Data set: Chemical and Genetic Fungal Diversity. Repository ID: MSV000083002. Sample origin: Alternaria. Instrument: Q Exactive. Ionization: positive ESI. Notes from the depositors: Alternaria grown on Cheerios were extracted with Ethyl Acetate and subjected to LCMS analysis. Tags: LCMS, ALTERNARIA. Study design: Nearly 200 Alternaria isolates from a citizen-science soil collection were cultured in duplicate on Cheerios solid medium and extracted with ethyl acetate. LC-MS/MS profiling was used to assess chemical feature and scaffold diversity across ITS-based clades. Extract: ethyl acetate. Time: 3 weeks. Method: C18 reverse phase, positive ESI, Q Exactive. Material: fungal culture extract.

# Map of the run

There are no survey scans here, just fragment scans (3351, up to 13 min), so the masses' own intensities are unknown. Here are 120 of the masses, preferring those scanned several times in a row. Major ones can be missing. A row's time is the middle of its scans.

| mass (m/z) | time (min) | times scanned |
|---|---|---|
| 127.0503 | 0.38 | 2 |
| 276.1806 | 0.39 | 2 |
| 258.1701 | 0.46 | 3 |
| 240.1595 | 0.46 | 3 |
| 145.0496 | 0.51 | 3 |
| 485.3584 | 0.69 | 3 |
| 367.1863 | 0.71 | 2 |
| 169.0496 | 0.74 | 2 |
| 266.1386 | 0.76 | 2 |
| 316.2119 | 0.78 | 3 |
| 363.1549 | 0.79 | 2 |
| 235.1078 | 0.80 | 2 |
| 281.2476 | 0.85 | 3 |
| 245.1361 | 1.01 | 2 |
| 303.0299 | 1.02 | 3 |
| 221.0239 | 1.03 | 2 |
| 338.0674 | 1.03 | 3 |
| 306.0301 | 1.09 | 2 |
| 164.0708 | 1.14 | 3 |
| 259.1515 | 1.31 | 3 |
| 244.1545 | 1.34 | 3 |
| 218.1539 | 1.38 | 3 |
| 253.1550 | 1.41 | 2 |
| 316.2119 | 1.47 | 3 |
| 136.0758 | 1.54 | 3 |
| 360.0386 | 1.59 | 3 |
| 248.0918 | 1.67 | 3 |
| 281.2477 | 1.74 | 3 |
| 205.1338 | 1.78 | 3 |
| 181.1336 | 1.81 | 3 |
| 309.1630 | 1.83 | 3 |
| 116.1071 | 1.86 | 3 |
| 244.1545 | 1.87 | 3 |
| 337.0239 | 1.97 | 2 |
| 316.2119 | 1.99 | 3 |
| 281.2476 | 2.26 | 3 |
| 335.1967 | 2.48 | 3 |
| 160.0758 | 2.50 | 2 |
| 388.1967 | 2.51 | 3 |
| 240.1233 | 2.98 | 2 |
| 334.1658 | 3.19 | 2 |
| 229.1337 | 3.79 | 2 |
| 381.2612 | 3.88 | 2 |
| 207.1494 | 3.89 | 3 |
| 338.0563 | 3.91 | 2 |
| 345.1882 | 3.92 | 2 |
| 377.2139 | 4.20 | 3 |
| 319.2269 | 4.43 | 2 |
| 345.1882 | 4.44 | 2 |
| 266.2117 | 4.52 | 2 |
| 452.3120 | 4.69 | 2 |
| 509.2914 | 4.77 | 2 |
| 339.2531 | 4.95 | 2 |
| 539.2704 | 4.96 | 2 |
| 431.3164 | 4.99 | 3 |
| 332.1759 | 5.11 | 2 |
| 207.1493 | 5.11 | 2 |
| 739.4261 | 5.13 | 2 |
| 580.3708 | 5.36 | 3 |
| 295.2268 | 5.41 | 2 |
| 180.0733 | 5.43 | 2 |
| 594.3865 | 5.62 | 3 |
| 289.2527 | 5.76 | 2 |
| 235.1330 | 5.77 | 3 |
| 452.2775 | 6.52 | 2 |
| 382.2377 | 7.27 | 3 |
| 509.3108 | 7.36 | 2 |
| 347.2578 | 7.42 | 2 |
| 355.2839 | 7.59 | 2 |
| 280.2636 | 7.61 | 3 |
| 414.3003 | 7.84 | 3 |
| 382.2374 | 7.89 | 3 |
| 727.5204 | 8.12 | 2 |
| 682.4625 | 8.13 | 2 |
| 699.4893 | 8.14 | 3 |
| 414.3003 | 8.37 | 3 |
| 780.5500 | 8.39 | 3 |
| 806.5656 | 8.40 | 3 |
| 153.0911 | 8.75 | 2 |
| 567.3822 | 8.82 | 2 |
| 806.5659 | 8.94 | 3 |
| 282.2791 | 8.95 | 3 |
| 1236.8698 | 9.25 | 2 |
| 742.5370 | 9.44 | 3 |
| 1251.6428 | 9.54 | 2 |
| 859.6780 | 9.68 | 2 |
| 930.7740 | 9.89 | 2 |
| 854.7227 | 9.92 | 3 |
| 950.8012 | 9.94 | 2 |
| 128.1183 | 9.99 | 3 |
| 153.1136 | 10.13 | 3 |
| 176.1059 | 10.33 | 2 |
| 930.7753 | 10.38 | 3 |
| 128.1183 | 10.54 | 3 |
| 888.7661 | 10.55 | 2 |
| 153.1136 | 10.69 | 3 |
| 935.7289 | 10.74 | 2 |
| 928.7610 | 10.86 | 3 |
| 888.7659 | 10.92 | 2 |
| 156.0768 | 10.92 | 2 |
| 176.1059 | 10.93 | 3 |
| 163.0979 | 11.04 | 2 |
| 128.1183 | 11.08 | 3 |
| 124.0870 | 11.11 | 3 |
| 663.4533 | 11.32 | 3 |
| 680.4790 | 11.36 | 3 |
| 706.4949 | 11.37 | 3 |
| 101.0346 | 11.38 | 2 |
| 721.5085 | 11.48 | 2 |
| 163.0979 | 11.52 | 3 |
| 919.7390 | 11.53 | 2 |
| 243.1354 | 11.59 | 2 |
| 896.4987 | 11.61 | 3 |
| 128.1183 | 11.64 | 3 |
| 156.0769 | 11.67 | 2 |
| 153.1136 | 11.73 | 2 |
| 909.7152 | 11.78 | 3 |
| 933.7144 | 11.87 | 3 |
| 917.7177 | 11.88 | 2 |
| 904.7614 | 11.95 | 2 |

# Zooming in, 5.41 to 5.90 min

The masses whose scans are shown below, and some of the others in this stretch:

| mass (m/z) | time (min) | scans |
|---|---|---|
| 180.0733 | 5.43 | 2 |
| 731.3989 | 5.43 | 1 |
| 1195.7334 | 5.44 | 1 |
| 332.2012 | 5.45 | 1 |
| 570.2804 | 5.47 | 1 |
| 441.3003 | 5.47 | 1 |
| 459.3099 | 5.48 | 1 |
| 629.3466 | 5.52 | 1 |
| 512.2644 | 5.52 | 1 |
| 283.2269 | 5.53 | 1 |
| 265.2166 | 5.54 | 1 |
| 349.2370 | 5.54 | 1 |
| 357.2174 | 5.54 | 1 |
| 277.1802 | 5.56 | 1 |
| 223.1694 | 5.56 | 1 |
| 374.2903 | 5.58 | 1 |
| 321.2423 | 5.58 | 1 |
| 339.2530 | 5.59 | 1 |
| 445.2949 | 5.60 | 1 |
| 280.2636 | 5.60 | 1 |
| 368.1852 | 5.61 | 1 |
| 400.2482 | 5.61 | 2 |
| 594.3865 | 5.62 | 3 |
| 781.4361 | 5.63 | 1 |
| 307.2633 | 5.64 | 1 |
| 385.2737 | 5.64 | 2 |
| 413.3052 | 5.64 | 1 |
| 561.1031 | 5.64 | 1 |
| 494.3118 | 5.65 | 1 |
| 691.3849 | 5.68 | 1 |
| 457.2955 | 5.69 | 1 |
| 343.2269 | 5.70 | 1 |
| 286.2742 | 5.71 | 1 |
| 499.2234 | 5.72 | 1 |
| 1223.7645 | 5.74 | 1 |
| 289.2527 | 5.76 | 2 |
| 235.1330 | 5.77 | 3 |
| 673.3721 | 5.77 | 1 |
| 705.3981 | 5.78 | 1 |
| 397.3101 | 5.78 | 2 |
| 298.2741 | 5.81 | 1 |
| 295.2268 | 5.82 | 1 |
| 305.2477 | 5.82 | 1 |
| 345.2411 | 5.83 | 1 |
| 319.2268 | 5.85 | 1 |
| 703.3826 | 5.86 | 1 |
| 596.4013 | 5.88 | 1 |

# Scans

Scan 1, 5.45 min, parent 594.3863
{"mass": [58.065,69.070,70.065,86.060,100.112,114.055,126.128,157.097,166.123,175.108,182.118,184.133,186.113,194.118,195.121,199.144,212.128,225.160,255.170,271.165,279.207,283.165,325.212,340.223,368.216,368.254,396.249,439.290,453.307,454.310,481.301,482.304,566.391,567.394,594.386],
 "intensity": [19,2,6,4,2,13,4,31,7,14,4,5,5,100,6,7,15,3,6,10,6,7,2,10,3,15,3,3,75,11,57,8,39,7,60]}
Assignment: Ion C30H52N5O7+, likely [M+H]+ of C30H51N5O7; structure open. (p = 1.00). Class: Peptidomimetics.
Ranked candidates for C30H51N5O7 [M+H]+:
- 0.11 Destruxin B, CCC(C)C1N=C(O)C2CCCN2C(=O)C(CC(C)C)OC(=O)CCN=C(O)C(C)N(C)C(=O)C(C(C)C)N(C)C1=O
- 0.04 Bursaphelocide-B, CCC(C)C1N=C(O)C2CCCN2C(=O)C(C(C)CC)OC(=O)CCN=C(O)C(C)N(C)C(=O)C(C(C)C)N(C)C1=O
- 0.85 something else
Peak formulas, by exact mass:
- 594.386 = precursor
- 566.391 = C29H52N5O6+ (CO lost)
- 453.307 = C23H41N4O5+ (C7H11NO2 lost)
- 368.254 = C19H34N3O4+
- 340.223 = C17H30N3O4+
- 283.165 = C14H23N2O4+
- 279.207 = C16H27N2O2+
- 271.165 = C13H23N2O4+
- 255.170 = C13H23N2O3+
- 212.128 = C11H18NO3+
- 199.144 = C10H19N2O2+
- 194.118 = C11H16NO2+
- 186.113 = C9H16NO3+
- 184.133 = C10H18NO2+
- 182.118 = C10H16NO2+
- 175.108 = C7H15N2O3+
- 166.123 = C10H16NO+
- 157.097 = C7H13N2O2+
- 126.128 = C8H16N+
- 114.055 = C5H8NO2+
- 86.060 = C4H8NO+
- 70.065 = C4H8N+
- 58.065 = C3H8N+

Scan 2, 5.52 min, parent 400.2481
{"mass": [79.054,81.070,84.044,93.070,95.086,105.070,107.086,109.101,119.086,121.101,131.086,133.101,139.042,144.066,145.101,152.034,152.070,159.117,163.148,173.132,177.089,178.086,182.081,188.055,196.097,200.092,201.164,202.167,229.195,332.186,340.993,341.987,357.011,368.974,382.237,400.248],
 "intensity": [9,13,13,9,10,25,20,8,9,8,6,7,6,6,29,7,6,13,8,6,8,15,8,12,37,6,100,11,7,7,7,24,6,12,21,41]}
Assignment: Level 3: C24H33NO4 | [M+H]+ | Altersetin or isomer | CC=CC=CC1C=CC2CC(C)CCC2C1(C)C(O)=C1C(=O)C(C(C)O)N=C1O Ambiguous: CC=CC=CC1C=CC2CC(C)CCC2C1(C)C(=O)c1c(O)[nH]c(C(C)O)c1O fits too. (Organoheterocyclic compounds / Pyrrolines).
Peak formulas, by exact mass:
- 400.248 = precursor
- 382.237 = C24H32NO3+ (H2O lost)
- 332.186 = C19H26NO4+ (C5H8 lost)
- 201.164 = C15H21+ (C9H13NO4 lost)
- 196.097 = C10H14NO3+
- 182.081 = C9H12NO3+
- 178.086 = C10H12NO2+
- 173.132 = C13H17+
- 163.148 = C12H19+
- 159.117 = C12H15+
- 152.070 = C8H10NO2+
- 152.034 = C7H6NO3+
- 145.101 = C11H13+
- 133.101 = C10H13+
- 131.086 = C10H11+
- 121.101 = C9H13+
- 119.086 = C9H11+
- 109.101 = C8H13+
- 107.086 = C8H11+
- 105.070 = C8H9+
- 95.086 = C7H11+
- 93.070 = C7H9+
- 84.044 = C4H6NO+
- 81.070 = C6H9+
- 79.054 = C6H7+

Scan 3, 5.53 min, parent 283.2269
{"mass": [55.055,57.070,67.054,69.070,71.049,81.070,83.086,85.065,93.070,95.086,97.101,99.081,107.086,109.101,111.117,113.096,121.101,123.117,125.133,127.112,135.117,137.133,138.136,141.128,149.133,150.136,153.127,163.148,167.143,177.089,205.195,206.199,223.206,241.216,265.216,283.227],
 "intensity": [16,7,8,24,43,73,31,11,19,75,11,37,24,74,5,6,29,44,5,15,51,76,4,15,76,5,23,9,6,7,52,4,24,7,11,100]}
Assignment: Ion formula C17H31O3+; adduct and structure open. (p = 0.99).
Peak formulas, by exact mass:
- 283.227 = precursor
- 265.216 = C17H29O2+ (H2O lost)
- 241.216 = C15H29O2+ (C2H2O lost)
- 223.206 = C15H27O+ (C2H4O2 lost)
- 205.195 = C15H25+ (C2H6O3 lost)
- 167.143 = C11H19O+ (C6H12O2 lost)
- 163.148 = C12H19+ (C5H12O3 lost)
- 153.127 = C10H17O+ (C7H14O2 lost)
- 149.133 = C11H17+ (C6H14O3 lost)
- 141.128 = C9H17O+ (C8H14O2 lost)
- 137.133 = C10H17+ (C7H14O3 lost)
- 135.117 = C10H15+ (C7H16O3 lost)
- 127.112 = C8H15O+ (C9H16O2 lost)
- 125.133 = C9H17+ (C8H14O3 lost)
- 123.117 = C9H15+ (C8H16O3 lost)
- 121.101 = C9H13+ (C8H18O3 lost)
- 113.096 = C7H13O+ (C10H18O2 lost)
- 111.117 = C8H15+ (C9H16O3 lost)
- 109.101 = C8H13+ (C9H18O3 lost)
- 107.086 = C8H11+ (C9H20O3 lost)
- 99.081 = C6H11O+ (C11H20O2 lost)
- 97.101 = C7H13+ (C10H18O3 lost)
- 95.086 = C7H11+ (C10H20O3 lost)
- 93.070 = C7H9+ (C10H22O3 lost)
- 85.065 = C5H9O+ (C12H22O2 lost)
- 83.086 = C6H11+
- 81.070 = C6H9+
- 71.049 = C4H7O+
- 69.070 = C5H9+
- 67.054 = C5H7+
- 57.070 = C4H9+
- 55.055 = C4H7+

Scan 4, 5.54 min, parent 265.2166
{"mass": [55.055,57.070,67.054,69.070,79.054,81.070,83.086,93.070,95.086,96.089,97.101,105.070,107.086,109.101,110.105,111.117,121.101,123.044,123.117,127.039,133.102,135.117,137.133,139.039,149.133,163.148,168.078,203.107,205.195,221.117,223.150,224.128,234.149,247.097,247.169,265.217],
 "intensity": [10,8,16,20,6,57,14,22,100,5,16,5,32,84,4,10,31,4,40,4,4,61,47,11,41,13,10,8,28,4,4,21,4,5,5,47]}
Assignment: Ion formula C17H29O2+; adduct and structure open. (p = 1.00).
Peak formulas, by exact mass:
- 265.217 = precursor
- 205.195 = C15H25+ (C2H4O2 lost)
- 163.148 = C12H19+ (C5H10O2 lost)
- 149.133 = C11H17+ (C6H12O2 lost)
- 137.133 = C10H17+ (C7H12O2 lost)
- 135.117 = C10H15+ (C7H14O2 lost)
- 123.117 = C9H15+ (C8H14O2 lost)
- 123.044 = C7H7O2+ (C10H22 lost)
- 121.101 = C9H13+ (C8H16O2 lost)
- 111.117 = C8H15+ (C9H14O2 lost)
- 109.101 = C8H13+ (C9H16O2 lost)
- 107.086 = C8H11+ (C9H18O2 lost)
- 105.070 = C8H9+ (C9H20O2 lost)
- 97.101 = C7H13+ (C10H16O2 lost)
- 95.086 = C7H11+ (C10H18O2 lost)
- 93.070 = C7H9+ (C10H20O2 lost)
- 83.086 = C6H11+ (C11H18O2 lost)
- 81.070 = C6H9+ (C11H20O2 lost)
- 79.054 = C6H7+ (C11H22O2 lost)
- 69.070 = C5H9+ (C12H20O2 lost)
- 67.054 = C5H7+ (C12H22O2 lost)
- 57.070 = C4H9+
- 55.055 = C4H7+

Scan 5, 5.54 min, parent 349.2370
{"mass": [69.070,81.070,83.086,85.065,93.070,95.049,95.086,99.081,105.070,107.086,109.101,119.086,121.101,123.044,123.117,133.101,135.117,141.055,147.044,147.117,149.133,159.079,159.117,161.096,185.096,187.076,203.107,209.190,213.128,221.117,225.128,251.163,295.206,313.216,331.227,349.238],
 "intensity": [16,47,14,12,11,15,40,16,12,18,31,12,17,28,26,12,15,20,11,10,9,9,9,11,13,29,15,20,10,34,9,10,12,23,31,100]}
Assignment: Ion formula C21H33O4+; adduct and structure open. (p = 1.00).
Peak formulas, by exact mass:
- 349.238 = precursor
- 331.227 = C21H31O3+ (H2O lost)
- 313.216 = C21H29O2+ (2 H2O lost)
- 295.206 = C21H27O+ (3 H2O lost)
- 221.117 = C13H17O3+ (C8H16O lost)
- 209.190 = C14H25O+ (C7H8O3 lost)
- 203.107 = C13H15O2+ (C8H18O2 lost)
- 187.076 = C12H11O2+
- 185.096 = C13H13O+
- 161.096 = C11H13O+ (C10H20O3 lost)
- 159.117 = C12H15+ (C9H18O4 lost)
- 149.133 = C11H17+
- 147.117 = C11H15+
- 147.044 = C9H7O2+
- 141.055 = C7H9O3+
- 135.117 = C10H15+
- 133.101 = C10H13+
- 123.117 = C9H15+
- 123.044 = C7H7O2+
- 121.101 = C9H13+
- 119.086 = C9H11+
- 109.101 = C8H13+
- 107.086 = C8H11+
- 105.070 = C8H9+
- 99.081 = C6H11O+
- 95.086 = C7H11+
- 95.049 = C6H7O+
- 93.070 = C7H9+
- 85.065 = C5H9O+
- 83.086 = C6H11+
- 81.070 = C6H9+
- 69.070 = C5H9+

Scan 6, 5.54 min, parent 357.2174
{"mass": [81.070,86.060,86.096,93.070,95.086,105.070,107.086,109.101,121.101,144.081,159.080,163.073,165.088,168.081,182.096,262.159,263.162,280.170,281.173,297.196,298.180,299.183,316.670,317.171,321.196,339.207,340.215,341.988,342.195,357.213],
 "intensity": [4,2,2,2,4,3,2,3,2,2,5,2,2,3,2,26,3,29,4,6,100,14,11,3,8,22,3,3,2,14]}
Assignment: Ion C21H29N2O3+, likely [M+H]+ of C21H28N2O3; structure open. (p = 0.94).
Peak formulas, by exact mass:
- 357.213 = precursor
- 339.207 = C21H27N2O2+ (H2O lost)
- 321.196 = C21H25N2O+ (2 H2O lost)
- 298.180 = C19H24NO2+ (C2H5NO lost)
- 297.196 = C19H25N2O+ (C2H4O2 lost)
- 280.170 = C19H22NO+ (C2H7NO2 lost)
- 262.159 = C19H20N+
- 159.080 = C11H11O+ (C10H18N2O2 lost)
- 95.086 = C7H11+

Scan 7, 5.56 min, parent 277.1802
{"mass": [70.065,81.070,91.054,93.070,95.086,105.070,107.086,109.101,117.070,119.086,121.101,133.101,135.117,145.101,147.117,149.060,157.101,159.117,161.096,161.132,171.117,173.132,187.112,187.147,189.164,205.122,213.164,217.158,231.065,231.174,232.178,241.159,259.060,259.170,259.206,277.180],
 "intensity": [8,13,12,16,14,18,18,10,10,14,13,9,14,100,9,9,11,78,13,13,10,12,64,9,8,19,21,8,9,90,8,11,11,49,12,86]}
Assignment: Ion formula C17H25O3+; adduct and structure open. (p = 0.99).
Peak formulas, by exact mass:
- 277.180 = precursor
- 259.170 = C17H23O2+ (H2O lost)
- 241.159 = C17H21O+ (2 H2O lost)
- 231.174 = C16H23O+ (CH2O2 lost)
- 217.158 = C15H21O+ (C2H4O2 lost)
- 213.164 = C16H21+ (CH2O2 + H2O lost)
- 205.122 = C13H17O2+ (C4H8O lost)
- 189.164 = C14H21+ (C3H4O3 lost)
- 187.147 = C14H19+ (C3H6O3 lost)
- 187.112 = C13H15O+ (C4H10O2 lost)
- 173.132 = C13H17+ (C4H8O3 lost)
- 171.117 = C13H15+ (C4H10O3 lost)
- 161.132 = C12H17+ (C5H8O3 lost)
- 161.096 = C11H13O+ (C6H12O2 lost)
- 159.117 = C12H15+ (C5H10O3 lost)
- 157.101 = C12H13+ (C5H12O3 lost)
- 149.060 = C9H9O2+ (C8H16O lost)
- 147.117 = C11H15+ (C6H10O3 lost)
- 145.101 = C11H13+ (C6H12O3 lost)
- 135.117 = C10H15+ (C7H10O3 lost)
- 133.101 = C10H13+ (C7H12O3 lost)
- 121.101 = C9H13+ (C8H12O3 lost)
- 119.086 = C9H11+ (C8H14O3 lost)
- 117.070 = C9H9+ (C8H16O3 lost)
- 109.101 = C8H13+ (C9H12O3 lost)
- 107.086 = C8H11+ (C9H14O3 lost)
- 105.070 = C8H9+ (C9H16O3 lost)
- 95.086 = C7H11+ (C10H14O3 lost)
- 93.070 = C7H9+ (C10H16O3 lost)
- 91.054 = C7H7+ (C10H18O3 lost)
- 81.070 = C6H9+ (C11H16O3 lost)

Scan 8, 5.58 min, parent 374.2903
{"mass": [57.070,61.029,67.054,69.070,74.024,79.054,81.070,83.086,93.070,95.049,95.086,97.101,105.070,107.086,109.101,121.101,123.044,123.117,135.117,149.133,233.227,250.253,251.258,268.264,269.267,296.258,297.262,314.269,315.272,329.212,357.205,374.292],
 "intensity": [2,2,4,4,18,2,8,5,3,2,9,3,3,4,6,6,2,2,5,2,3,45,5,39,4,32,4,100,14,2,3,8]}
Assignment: Ion C20H40NO5+, likely [M+H]+ of C20H39NO5; structure open. (p = 0.96). Class: Carboxylic acids and derivatives.
Ranked candidates for C20H39NO5 [M+H]+:
- 0.12 CCCCCCCCCCCCCC(CC(O)C(N)C(=O)O)OC(C)=O (in silico)
- 0.88 something else
Peak formulas, by exact mass:
- 374.292 = precursor
- 314.269 = C18H36NO3+ (C2H4O2 lost)
- 296.258 = C18H34NO2+ (C2H6O3 lost)
- 268.264 = C17H34NO+ (C3H6O4 lost)
- 250.253 = C17H32N+ (C3H8O5 lost)
- 135.117 = C10H15+
- 121.101 = C9H13+
- 109.101 = C8H13+
- 95.086 = C7H11+
- 83.086 = C6H11+
- 81.070 = C6H9+
- 74.024 = C2H4NO2+
- 69.070 = C5H9+

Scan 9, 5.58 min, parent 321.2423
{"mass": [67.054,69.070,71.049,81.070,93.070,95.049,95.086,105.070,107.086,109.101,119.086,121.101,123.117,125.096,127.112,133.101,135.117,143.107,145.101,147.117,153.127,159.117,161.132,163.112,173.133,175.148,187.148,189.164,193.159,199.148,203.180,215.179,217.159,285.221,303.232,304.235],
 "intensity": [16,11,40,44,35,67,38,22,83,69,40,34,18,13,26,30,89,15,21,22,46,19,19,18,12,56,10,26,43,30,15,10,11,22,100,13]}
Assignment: Ion C20H33O3+, likely [M+H]+ of C20H32O3; structure open. (p = 0.77).
Peak formulas, by exact mass:
- 303.232 = C20H31O2+ (H2O lost)
- 285.221 = C20H29O+ (2 H2O lost)
- 217.159 = C15H21O+ (C5H12O2 lost)
- 215.179 = C16H23+ (C4H10O3 lost)
- 203.180 = C15H23+ (C5H10O3 lost)
- 193.159 = C13H21O+ (C7H12O2 lost)
- 189.164 = C14H21+ (C6H12O3 lost)
- 187.148 = C14H19+ (C6H14O3 lost)
- 175.148 = C13H19+ (C7H14O3 lost)
- 173.133 = C13H17+ (C7H16O3 lost)
- 163.112 = C11H15O+ (C9H18O2 lost)
- 161.132 = C12H17+ (C8H16O3 lost)
- 159.117 = C12H15+ (C8H18O3 lost)
- 153.127 = C10H17O+ (C10H16O2 lost)
- 147.117 = C11H15+ (C9H18O3 lost)
- 145.101 = C11H13+ (C9H20O3 lost)
- 143.107 = C8H15O2+ (C12H18O lost)
- 135.117 = C10H15+ (C10H18O3 lost)
- 133.101 = C10H13+ (C10H20O3 lost)
- 127.112 = C8H15O+ (C12H18O2 lost)
- 125.096 = C8H13O+ (C12H20O2 lost)
- 123.117 = C9H15+ (C11H18O3 lost)
- 121.101 = C9H13+
- 119.086 = C9H11+
- 109.101 = C8H13+
- 107.086 = C8H11+
- 105.070 = C8H9+
- 95.086 = C7H11+
- 95.049 = C6H7O+
- 93.070 = C7H9+
- 81.070 = C6H9+
- 71.049 = C4H7O+
- 69.070 = C5H9+
- 67.054 = C5H7+

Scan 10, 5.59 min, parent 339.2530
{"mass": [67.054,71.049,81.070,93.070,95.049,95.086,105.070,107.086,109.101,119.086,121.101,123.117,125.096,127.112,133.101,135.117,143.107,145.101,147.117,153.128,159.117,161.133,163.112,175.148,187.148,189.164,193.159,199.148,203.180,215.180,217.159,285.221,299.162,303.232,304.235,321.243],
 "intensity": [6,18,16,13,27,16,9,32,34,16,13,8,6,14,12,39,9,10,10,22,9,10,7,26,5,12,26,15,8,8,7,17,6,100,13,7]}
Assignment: Ion C20H35O4+, likely [M+H]+ of C20H34O4; structure open. (p = 0.79).
Peak formulas, by exact mass:
- 321.243 = C20H33O3+ (H2O lost)
- 303.232 = C20H31O2+ (2 H2O lost)
- 285.221 = C20H29O+ (3 H2O lost)
- 203.180 = C15H23+ (C5H12O4 lost)
- 193.159 = C13H21O+ (C7H14O3 lost)
- 189.164 = C14H21+ (C6H14O4 lost)
- 175.148 = C13H19+ (C7H16O4 lost)
- 163.112 = C11H15O+ (C9H20O3 lost)
- 161.133 = C12H17+ (C8H18O4 lost)
- 159.117 = C12H15+
- 153.128 = C10H17O+ (C10H18O3 lost)
- 147.117 = C11H15+ (C9H20O4 lost)
- 145.101 = C11H13+
- 143.107 = C8H15O2+ (C12H20O2 lost)
- 135.117 = C10H15+
- 133.101 = C10H13+
- 127.112 = C8H15O+
- 125.096 = C8H13O+
- 123.117 = C9H15+
- 121.101 = C9H13+
- 119.086 = C9H11+
- 109.101 = C8H13+
- 107.086 = C8H11+
- 105.070 = C8H9+
- 95.086 = C7H11+
- 95.049 = C6H7O+
- 93.070 = C7H9+
- 81.070 = C6H9+
- 71.049 = C4H7O+
- 67.054 = C5H7+

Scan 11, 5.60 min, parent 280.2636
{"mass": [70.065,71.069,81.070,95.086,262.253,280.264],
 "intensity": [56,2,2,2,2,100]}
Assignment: Ion formula C18H34NO+; adduct and structure open. (p = 0.99).
Peak formulas, by exact mass:
- 280.264 = precursor
- 70.065 = C4H8N+

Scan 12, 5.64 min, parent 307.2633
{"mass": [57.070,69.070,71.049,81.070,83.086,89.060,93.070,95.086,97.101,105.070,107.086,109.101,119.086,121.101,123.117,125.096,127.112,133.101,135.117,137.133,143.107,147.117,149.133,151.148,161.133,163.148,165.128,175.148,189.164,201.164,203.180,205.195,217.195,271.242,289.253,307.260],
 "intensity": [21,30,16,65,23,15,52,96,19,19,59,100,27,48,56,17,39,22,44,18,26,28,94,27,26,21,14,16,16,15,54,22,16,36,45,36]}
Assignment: Ion formula C20H35O2+; adduct and structure open. (p = 1.00).
Peak formulas, by exact mass:
- 307.260 = precursor
- 289.253 = C20H33O+ (H2O lost)
- 271.242 = C20H31+ (2 H2O lost)
- 217.195 = C16H25+ (C4H10O2 lost)
- 205.195 = C15H25+ (C5H10O2 lost)
- 203.180 = C15H23+ (C5H12O2 lost)
- 189.164 = C14H21+ (C6H14O2 lost)
- 175.148 = C13H19+ (C7H16O2 lost)
- 165.128 = C11H17O+ (C9H18O lost)
- 163.148 = C12H19+ (C8H16O2 lost)
- 161.133 = C12H17+ (C8H18O2 lost)
- 151.148 = C11H19+ (C9H16O2 lost)
- 149.133 = C11H17+ (C9H18O2 lost)
- 147.117 = C11H15+ (C9H20O2 lost)
- 143.107 = C8H15O2+ (C12H20 lost)
- 137.133 = C10H17+ (C10H18O2 lost)
- 135.117 = C10H15+ (C10H20O2 lost)
- 133.101 = C10H13+ (C10H22O2 lost)
- 127.112 = C8H15O+ (C12H20O lost)
- 125.096 = C8H13O+ (C12H22O lost)
- 123.117 = C9H15+ (C11H20O2 lost)
- 121.101 = C9H13+ (C11H22O2 lost)
- 119.086 = C9H11+ (C11H24O2 lost)
- 109.101 = C8H13+ (C12H22O2 lost)
- 107.086 = C8H11+
- 105.070 = C8H9+
- 97.101 = C7H13+
- 95.086 = C7H11+
- 93.070 = C7H9+
- 83.086 = C6H11+
- 81.070 = C6H9+
- 71.049 = C4H7O+
- 69.070 = C5H9+
- 57.070 = C4H9+

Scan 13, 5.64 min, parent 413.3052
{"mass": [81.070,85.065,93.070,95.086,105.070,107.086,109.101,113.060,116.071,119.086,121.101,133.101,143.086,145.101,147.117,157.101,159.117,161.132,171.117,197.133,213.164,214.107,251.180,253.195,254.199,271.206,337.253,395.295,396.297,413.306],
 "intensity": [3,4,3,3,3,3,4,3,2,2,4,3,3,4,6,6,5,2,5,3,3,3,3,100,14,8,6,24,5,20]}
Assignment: Ion formula C27H41O3+; adduct and structure open. (p = 0.99). Class: Steroids and steroid derivatives.
Peak formulas, by exact mass:
- 413.306 = precursor
- 395.295 = C27H39O2+ (H2O lost)
- 337.253 = C24H33O+ (C3H8O2 lost)
- 271.206 = C19H27O+ (C8H14O2 lost)
- 253.195 = C19H25+ (C8H16O3 lost)
- 171.117 = C13H15+
- 159.117 = C12H15+
- 157.101 = C12H13+
- 147.117 = C11H15+
- 121.101 = C9H13+

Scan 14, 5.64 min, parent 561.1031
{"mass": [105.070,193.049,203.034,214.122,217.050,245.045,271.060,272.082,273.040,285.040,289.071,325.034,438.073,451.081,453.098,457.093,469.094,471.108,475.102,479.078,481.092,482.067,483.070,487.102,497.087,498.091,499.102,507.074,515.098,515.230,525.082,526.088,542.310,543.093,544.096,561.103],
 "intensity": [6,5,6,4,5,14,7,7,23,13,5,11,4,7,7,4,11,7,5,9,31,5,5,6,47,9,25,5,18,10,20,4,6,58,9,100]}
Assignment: Ion formula C29H21O12+; adduct and structure open. (p = 0.99).
Peak formulas, by exact mass:
- 561.103 = precursor
- 543.093 = C29H19O11+ (H2O lost)
- 525.082 = C29H17O10+ (2 H2O lost)
- 515.098 = C28H19O10+ (CH2O2 lost)
- 499.102 = C28H19O9+ (CH2O3 lost)
- 497.087 = C28H17O9+ (CH2O2 + H2O lost)
- 487.102 = C27H19O9+ (C2H2O3 lost)
- 483.070 = C27H15O9+ (C2H6O3 lost)
- 481.092 = C28H17O8+ (CH4O4 lost)
- 479.078 = C28H15O8+
- 475.102 = C26H19O9+ (C3H2O3 lost)
- 471.108 = C27H19O8+ (C2H2O4 lost)
- 469.094 = C27H17O8+ (C2H4O4 lost)
- 457.093 = C26H17O8+ (C3H4O4 lost)
- 453.098 = C27H17O7+ (C2H4O5 lost)
- 451.081 = C27H15O7+ (C2H6O5 lost)
- 325.034 = C17H9O7+
- 289.071 = C15H13O6+
- 285.040 = C15H9O6+
- 273.040 = C14H9O6+
- 271.060 = C15H11O5+
- 245.045 = C13H9O5+
- 217.050 = C12H9O4+
- 203.034 = C11H7O4+
- 193.049 = C10H9O4+
- 105.070 = C8H9+

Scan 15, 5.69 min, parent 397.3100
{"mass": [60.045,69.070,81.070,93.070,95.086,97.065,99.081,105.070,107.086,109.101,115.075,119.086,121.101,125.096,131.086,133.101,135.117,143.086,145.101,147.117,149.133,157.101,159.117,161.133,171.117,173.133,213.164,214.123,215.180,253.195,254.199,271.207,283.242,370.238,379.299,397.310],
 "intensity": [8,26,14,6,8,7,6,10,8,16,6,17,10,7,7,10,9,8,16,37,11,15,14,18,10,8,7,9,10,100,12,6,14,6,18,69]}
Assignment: Ion formula C27H41O2+; adduct and structure open. (p = 1.00).
Peak formulas, by exact mass:
- 397.310 = precursor
- 379.299 = C27H39O+ (H2O lost)
- 283.242 = C21H31+ (C6H10O2 lost)
- 271.207 = C19H27O+ (C8H14O lost)
- 253.195 = C19H25+ (C8H16O2 lost)
- 215.180 = C16H23+ (C11H18O2 lost)
- 213.164 = C16H21+ (C11H20O2 lost)
- 173.133 = C13H17+
- 171.117 = C13H15+
- 161.133 = C12H17+
- 159.117 = C12H15+
- 157.101 = C12H13+
- 149.133 = C11H17+
- 147.117 = C11H15+
- 145.101 = C11H13+
- 143.086 = C11H11+
- 135.117 = C10H15+
- 133.101 = C10H13+
- 131.086 = C10H11+
- 125.096 = C8H13O+
- 121.101 = C9H13+
- 119.086 = C9H11+
- 115.075 = C6H11O2+
- 109.101 = C8H13+
- 107.086 = C8H11+
- 105.070 = C8H9+
- 99.081 = C6H11O+
- 97.065 = C6H9O+
- 95.086 = C7H11+
- 93.070 = C7H9+
- 81.070 = C6H9+
- 69.070 = C5H9+

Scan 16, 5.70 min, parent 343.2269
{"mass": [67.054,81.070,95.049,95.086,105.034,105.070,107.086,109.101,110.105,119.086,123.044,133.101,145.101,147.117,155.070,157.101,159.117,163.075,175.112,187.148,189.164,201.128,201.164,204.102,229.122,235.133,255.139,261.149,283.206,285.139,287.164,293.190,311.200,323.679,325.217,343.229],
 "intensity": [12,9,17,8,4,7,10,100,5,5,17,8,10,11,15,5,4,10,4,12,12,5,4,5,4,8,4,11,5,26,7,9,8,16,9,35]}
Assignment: Ion formula C22H31O3+; adduct and structure open. (p = 1.00).
Peak formulas, by exact mass:
- 343.229 = precursor
- 325.217 = C22H29O2+ (H2O lost)
- 311.200 = C21H27O2+ (CH4O lost)
- 293.190 = C21H25O+
- 287.164 = C18H23O3+ (C4H8 lost)
- 283.206 = C20H27O+ (C2H4O2 lost)
- 261.149 = C16H21O3+ (C6H10 lost)
- 235.133 = C14H19O3+ (C8H12 lost)
- 229.122 = C15H17O2+ (C7H14O lost)
- 201.164 = C15H21+ (C7H10O3 lost)
- 201.128 = C14H17O+ (C8H14O2 lost)
- 189.164 = C14H21+ (C8H10O3 lost)
- 187.148 = C14H19+ (C8H12O3 lost)
- 175.112 = C12H15O+ (C10H16O2 lost)
- 163.075 = C10H11O2+ (C12H20O lost)
- 159.117 = C12H15+ (C10H16O3 lost)
- 157.101 = C12H13+ (C10H18O3 lost)
- 155.070 = C8H11O3+ (C14H20 lost)
- 147.117 = C11H15+ (C11H16O3 lost)
- 145.101 = C11H13+ (C11H18O3 lost)
- 133.101 = C10H13+
- 123.044 = C7H7O2+
- 119.086 = C9H11+
- 109.101 = C8H13+
- 107.086 = C8H11+
- 105.070 = C8H9+
- 105.034 = C7H5O+
- 95.086 = C7H11+
- 95.049 = C6H7O+
- 81.070 = C6H9+
- 67.054 = C5H7+

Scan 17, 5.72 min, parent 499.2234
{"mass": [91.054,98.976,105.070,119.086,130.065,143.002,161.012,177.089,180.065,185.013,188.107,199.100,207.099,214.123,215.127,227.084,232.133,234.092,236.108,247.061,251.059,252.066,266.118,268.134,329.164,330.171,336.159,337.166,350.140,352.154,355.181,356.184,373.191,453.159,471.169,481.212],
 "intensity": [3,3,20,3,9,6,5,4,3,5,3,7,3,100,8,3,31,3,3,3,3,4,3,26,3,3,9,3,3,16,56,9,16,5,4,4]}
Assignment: Small ions: 130.065 C9H8N+, 105.070 C8H9+. No formula scored well. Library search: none.

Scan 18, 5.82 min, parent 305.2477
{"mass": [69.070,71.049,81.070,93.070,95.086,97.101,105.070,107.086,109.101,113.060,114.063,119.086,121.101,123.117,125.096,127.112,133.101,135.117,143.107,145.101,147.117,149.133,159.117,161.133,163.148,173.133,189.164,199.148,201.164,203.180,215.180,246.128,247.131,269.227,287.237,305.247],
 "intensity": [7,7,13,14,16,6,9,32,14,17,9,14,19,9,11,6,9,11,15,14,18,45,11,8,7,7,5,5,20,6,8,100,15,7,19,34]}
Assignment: Ion C20H33O2+, likely [M+H]+ of C20H32O2; structure open. (p = 0.84).
Peak formulas, by exact mass:
- 305.247 = precursor
- 287.237 = C20H31O+ (H2O lost)
- 269.227 = C20H29+ (2 H2O lost)
- 215.180 = C16H23+ (C4H10O2 lost)
- 203.180 = C15H23+ (C5H10O2 lost)
- 201.164 = C15H21+ (C5H12O2 lost)
- 189.164 = C14H21+ (C6H12O2 lost)
- 173.133 = C13H17+ (C7H16O2 lost)
- 163.148 = C12H19+ (C8H14O2 lost)
- 161.133 = C12H17+ (C8H16O2 lost)
- 159.117 = C12H15+ (C8H18O2 lost)
- 149.133 = C11H17+ (C9H16O2 lost)
- 147.117 = C11H15+ (C9H18O2 lost)
- 145.101 = C11H13+ (C9H20O2 lost)
- 143.107 = C8H15O2+ (C12H18 lost)
- 135.117 = C10H15+ (C10H18O2 lost)
- 133.101 = C10H13+ (C10H20O2 lost)
- 127.112 = C8H15O+ (C12H18O lost)
- 125.096 = C8H13O+ (C12H20O lost)
- 123.117 = C9H15+ (C11H18O2 lost)
- 121.101 = C9H13+ (C11H20O2 lost)
- 119.086 = C9H11+ (C11H22O2 lost)
- 113.060 = C6H9O2+ (C14H24 lost)
- 109.101 = C8H13+ (C12H20O2 lost)
- 107.086 = C8H11+ (C12H22O2 lost)
- 105.070 = C8H9+
- 97.101 = C7H13+
- 95.086 = C7H11+
- 93.070 = C7H9+
- 81.070 = C6H9+
- 71.049 = C4H7O+
- 69.070 = C5H9+

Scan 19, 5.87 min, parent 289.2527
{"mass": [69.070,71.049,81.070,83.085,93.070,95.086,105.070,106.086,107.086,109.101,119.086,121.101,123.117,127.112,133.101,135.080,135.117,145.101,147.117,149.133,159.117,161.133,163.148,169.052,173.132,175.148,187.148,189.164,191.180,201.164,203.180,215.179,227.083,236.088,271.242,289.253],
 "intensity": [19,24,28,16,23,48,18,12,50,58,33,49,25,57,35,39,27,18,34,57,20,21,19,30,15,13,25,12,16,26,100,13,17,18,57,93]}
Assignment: Ion formula C20H33O+; adduct and structure open. (p = 1.00).
Peak formulas, by exact mass:
- 289.253 = precursor
- 271.242 = C20H31+ (H2O lost)
- 215.179 = C16H23+ (C4H10O lost)
- 203.180 = C15H23+ (C5H10O lost)
- 201.164 = C15H21+ (C5H12O lost)
- 191.180 = C14H23+ (C6H10O lost)
- 189.164 = C14H21+ (C6H12O lost)
- 187.148 = C14H19+ (C6H14O lost)
- 175.148 = C13H19+ (C7H14O lost)
- 173.132 = C13H17+ (C7H16O lost)
- 163.148 = C12H19+ (C8H14O lost)
- 161.133 = C12H17+ (C8H16O lost)
- 159.117 = C12H15+ (C8H18O lost)
- 149.133 = C11H17+ (C9H16O lost)
- 147.117 = C11H15+ (C9H18O lost)
- 145.101 = C11H13+ (C9H20O lost)
- 135.117 = C10H15+ (C10H18O lost)
- 135.080 = C9H11O+ (C11H22 lost)
- 133.101 = C10H13+ (C10H20O lost)
- 127.112 = C8H15O+ (C12H18 lost)
- 123.117 = C9H15+ (C11H18O lost)
- 121.101 = C9H13+ (C11H20O lost)
- 119.086 = C9H11+ (C11H22O lost)
- 109.101 = C8H13+ (C12H20O lost)
- 107.086 = C8H11+ (C12H22O lost)
- 105.070 = C8H9+ (C12H24O lost)
- 95.086 = C7H11+ (C13H22O lost)
- 93.070 = C7H9+ (C13H24O lost)
- 83.085 = C6H11+
- 81.070 = C6H9+
- 71.049 = C4H7O+
- 69.070 = C5H9+

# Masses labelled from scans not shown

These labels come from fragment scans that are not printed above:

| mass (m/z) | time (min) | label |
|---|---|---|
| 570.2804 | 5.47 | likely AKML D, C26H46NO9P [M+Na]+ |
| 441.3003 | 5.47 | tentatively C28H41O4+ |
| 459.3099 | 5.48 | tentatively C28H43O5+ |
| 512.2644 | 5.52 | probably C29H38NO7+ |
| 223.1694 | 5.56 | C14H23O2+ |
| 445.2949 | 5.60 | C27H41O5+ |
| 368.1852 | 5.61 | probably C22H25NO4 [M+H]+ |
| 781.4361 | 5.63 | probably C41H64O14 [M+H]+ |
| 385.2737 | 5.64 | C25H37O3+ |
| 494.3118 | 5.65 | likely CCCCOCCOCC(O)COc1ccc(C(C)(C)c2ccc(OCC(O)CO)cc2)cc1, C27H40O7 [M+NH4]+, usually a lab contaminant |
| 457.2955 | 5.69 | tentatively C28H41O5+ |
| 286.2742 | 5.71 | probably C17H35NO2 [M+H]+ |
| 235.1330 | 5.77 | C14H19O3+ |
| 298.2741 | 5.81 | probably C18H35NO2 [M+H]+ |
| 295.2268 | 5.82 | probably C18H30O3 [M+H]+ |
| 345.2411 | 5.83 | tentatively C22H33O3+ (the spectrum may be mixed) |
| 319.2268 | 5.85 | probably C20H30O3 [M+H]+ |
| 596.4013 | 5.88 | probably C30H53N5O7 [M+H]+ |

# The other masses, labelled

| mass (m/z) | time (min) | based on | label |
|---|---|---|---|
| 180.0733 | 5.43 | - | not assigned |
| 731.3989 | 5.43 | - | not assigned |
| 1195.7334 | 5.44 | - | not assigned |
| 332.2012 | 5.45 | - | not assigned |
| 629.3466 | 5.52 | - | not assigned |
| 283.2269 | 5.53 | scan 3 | C17H31O3+ |
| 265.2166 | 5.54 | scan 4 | C17H29O2+ |
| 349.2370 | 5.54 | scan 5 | C21H33O4+ |
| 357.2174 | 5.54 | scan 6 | probably C21H28N2O3 [M+H]+ |
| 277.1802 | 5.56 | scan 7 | C17H25O3+ |
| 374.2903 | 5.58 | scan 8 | probably C20H39NO5 [M+H]+ |
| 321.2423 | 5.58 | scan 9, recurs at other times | probably C20H32O3 [M+H]+ (perhaps background, or a peak's tail) |
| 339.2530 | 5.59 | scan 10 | probably C20H34O4 [M+H]+ |
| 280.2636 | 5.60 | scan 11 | C18H34NO+ |
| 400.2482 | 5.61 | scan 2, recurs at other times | tentatively Altersetin or an isomer, C24H33NO4 [M+H]+ (perhaps background, or a peak's tail) |
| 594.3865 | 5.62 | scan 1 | probably C30H51N5O7 [M+H]+ |
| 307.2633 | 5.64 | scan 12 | C20H35O2+ |
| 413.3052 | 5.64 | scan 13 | C27H41O3+ |
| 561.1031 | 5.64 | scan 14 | C29H21O12+ |
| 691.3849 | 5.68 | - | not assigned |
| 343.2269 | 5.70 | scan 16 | C22H31O3+ |
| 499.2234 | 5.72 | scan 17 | not assigned |
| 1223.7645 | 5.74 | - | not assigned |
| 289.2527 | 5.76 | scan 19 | C20H33O+ |
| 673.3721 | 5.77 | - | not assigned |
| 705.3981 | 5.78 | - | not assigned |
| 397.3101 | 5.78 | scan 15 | C27H41O2+ |
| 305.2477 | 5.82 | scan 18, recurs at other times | probably C20H32O2 [M+H]+ (perhaps background, or a peak's tail) |
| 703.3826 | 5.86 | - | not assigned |